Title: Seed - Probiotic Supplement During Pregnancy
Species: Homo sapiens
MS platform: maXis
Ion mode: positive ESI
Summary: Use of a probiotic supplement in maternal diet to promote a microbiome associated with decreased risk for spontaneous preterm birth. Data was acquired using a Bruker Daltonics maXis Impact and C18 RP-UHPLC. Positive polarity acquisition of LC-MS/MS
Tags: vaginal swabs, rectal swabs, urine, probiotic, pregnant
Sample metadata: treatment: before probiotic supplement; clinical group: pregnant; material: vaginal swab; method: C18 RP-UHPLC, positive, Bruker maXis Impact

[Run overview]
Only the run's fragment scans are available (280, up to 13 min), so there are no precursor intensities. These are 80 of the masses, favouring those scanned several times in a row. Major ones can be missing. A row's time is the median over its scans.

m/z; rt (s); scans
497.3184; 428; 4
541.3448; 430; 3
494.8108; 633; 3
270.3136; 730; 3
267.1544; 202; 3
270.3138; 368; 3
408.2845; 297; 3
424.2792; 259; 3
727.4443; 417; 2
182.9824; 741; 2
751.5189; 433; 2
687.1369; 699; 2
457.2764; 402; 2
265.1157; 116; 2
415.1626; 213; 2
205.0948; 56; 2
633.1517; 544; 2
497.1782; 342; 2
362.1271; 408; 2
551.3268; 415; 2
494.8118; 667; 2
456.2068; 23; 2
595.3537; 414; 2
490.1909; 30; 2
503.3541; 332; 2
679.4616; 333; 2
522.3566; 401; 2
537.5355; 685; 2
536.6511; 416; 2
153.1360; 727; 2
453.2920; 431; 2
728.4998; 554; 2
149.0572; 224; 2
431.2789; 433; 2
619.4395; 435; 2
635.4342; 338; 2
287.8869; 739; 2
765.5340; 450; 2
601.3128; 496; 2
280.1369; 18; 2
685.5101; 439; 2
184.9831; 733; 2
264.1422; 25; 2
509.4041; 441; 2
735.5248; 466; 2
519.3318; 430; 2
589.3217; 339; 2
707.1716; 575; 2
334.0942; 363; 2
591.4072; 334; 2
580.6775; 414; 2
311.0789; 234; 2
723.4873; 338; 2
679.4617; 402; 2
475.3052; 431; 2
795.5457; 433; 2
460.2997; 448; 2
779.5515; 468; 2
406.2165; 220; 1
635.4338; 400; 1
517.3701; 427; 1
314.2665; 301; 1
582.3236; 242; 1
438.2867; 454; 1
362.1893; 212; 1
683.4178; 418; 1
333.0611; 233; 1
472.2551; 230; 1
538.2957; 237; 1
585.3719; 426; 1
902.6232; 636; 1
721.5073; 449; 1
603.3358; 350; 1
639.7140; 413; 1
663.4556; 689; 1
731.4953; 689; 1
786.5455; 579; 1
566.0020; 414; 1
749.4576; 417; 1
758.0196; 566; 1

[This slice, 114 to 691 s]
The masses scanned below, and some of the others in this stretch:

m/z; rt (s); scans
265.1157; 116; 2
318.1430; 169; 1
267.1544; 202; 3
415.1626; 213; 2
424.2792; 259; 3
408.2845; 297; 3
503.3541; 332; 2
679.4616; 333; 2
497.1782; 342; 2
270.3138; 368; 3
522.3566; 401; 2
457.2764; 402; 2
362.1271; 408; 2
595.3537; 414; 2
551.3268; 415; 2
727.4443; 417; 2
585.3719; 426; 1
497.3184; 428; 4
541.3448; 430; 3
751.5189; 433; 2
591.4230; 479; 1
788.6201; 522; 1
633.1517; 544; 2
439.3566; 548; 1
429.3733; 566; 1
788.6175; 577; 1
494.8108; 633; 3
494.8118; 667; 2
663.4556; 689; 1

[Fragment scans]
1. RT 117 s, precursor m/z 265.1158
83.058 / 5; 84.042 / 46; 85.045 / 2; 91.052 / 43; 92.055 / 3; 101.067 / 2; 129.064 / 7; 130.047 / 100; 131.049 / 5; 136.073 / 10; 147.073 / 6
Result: Composition C13H17N2O4+; not identified further. This scan alone may not settle the call. Some main peaks are unassigned, so the spectrum may be mixed.

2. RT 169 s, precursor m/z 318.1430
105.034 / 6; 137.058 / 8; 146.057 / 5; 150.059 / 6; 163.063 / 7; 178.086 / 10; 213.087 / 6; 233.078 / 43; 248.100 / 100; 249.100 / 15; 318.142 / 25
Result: C16H20N3O4+; most likely C16H19N3O4 as [M+H]+. No structure assigned. Some main peaks are unassigned, so the spectrum may be mixed.

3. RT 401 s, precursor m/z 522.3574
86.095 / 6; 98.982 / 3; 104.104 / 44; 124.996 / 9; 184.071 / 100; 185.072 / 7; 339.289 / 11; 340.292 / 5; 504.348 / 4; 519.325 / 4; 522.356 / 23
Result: Composition C26H53NO7P+; not identified further. This scan alone may not settle the call.

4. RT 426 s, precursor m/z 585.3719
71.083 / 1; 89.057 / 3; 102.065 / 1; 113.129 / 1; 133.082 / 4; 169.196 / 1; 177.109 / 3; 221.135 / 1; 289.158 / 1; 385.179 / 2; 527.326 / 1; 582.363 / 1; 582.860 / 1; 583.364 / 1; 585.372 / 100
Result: Small ions: 169.196 C12H25+, 102.065 C3H8N3O+. Formula: undetermined. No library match.

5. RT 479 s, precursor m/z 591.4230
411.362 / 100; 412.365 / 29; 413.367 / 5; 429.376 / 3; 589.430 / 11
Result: C35H59O7+; most likely C35H58O7 as [M+H]+. No structure assigned. (p = 0.95).
Fragment ions:
  411.362 C29H47O+
Possible structures for C35H58O7 [M+H]+ (probability):
  CCC(CCC(C)C1CCC2C3C(=O)C=C4CC(OC5OC(CO)C(O)C(O)C5O)CCC4(C)C3CCC12C)C(C)C (0.47)
  other (0.53)

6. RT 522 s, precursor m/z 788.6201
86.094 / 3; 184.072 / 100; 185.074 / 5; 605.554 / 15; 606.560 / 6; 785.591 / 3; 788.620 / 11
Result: PC 36:1, C44H86NO8P, [M+H]+; phosphatidylcholine by its class-specific fragments. Only the total of carbons and double bonds is known.
Fragment ions:
  184.072 C5H15NO4P+
  605.554 C39H73O4+
  788.620 C44H87NO8P+ precursor

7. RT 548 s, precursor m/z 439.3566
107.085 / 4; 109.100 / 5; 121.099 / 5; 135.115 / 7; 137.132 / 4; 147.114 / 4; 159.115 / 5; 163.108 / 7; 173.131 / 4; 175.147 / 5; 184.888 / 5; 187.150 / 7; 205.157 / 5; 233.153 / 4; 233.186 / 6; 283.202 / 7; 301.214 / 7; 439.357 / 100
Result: Composition C30H47O2+; not identified further. (p = 0.97).
Fragment ions:
  107.085 C8H11+
  109.100 C8H13+
  135.115 C10H15+
  137.132 C10H17+
  173.131 C13H17+
  175.147 C13H19+
  187.150 C14H19+
  205.157 C14H21O+
  233.153 C15H21O2+
  301.214 C20H29O2+
  439.357 C30H47O2+ precursor

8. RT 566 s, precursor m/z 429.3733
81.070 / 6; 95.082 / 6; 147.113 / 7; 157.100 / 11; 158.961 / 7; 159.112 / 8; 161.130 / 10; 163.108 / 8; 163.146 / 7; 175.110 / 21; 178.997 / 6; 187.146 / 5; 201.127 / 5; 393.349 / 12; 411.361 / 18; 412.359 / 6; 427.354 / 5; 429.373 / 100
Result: Composition C29H49O2+; not identified further. (p = 0.94).
Fragment ions:
  81.070 C6H9+
  157.100 C12H13+
  175.110 C12H15O+
  201.127 C14H17O+
  393.349 C29H45+ (loss of 2 H2O)
  411.361 C29H47O+ (loss of H2O)
  429.373 C29H49O2+ precursor

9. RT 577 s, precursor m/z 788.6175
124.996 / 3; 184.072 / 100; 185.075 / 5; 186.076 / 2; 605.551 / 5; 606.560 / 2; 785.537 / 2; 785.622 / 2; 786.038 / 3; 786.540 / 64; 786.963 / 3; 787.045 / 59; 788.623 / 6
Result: Fragments are those of a phosphatidylcholine. Mass fits PC 36:1, C44H86NO8P, as [M+H]+. Only the total of carbons and double bonds is known.
Fragment ions:
  184.072 C5H15NO4P+
  605.551 C39H73O4+
  788.623 C44H87NO8P+ precursor

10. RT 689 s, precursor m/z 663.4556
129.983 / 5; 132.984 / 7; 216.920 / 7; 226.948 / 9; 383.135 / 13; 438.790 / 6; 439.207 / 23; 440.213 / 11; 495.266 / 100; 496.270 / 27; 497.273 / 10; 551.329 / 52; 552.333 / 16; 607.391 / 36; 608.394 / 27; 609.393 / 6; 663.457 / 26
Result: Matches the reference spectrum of Tris(2,4-di-tert-butylphenyl)phosphate. Formula C42H63O4P, ion [M+H]+, structure c1(C(C)(C)C)ccc(OP(=O)(Oc2ccc(C(C)(C)C)cc2C(C)(C)C)Oc2ccc(C(C)(C)C)cc2C(C)(C)C)c(C(C)(C)C)c1. (Organic acids and derivatives / Organic phosphoric acids and derivatives).
Fragment ions:
  439.207 C26H32O4P+
  495.266 C30H40O4P+
  551.329 C34H48O4P+
  607.391 C38H56O4P+ (loss of C4H8)
  663.457 C42H64O4P+ precursor

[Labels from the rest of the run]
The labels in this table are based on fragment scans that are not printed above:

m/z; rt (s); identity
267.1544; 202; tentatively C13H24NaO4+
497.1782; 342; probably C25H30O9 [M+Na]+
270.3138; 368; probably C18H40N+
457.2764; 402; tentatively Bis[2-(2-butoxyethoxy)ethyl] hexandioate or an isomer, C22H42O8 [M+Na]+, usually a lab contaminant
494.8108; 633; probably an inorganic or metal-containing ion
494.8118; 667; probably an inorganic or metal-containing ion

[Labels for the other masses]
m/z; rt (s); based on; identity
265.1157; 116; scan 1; probably C13H17N2O4+ (the spectrum may be mixed)
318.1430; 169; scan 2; probably C16H19N3O4 [M+H]+ (the spectrum may be mixed)
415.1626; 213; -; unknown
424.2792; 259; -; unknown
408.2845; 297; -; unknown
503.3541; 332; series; probably a PEG-type polymer or detergent, one of a series 44.026 Da apart in neutral mass
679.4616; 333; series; probably a PEG-type polymer or detergent, one of a series 44.026 Da apart in neutral mass
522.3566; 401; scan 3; probably C26H53NO7P+
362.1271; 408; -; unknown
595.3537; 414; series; probably a PEG-type polymer or detergent, one of a series 44.026 Da apart in neutral mass
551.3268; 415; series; probably a PEG-type polymer or detergent, one of a series 44.026 Da apart in neutral mass
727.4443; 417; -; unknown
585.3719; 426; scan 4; unknown
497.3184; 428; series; probably a PEG-type polymer or detergent, one of a series 44.026 Da apart in neutral mass
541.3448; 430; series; probably a PEG-type polymer or detergent, one of a series 44.026 Da apart in neutral mass
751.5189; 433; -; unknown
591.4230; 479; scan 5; probably C35H58O7 [M+H]+
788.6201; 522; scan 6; PC 36:1, C44H86NO8P [M+H]+
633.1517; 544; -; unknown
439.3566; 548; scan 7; C30H47O2+
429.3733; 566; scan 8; C29H49O2+
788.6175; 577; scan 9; PC 36:1, C44H86NO8P [M+H]+
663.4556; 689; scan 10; putatively Tris(2,4-di-tert-butylphenyl)phosphate, C42H63O4P [M+H]+, usually a lab contaminant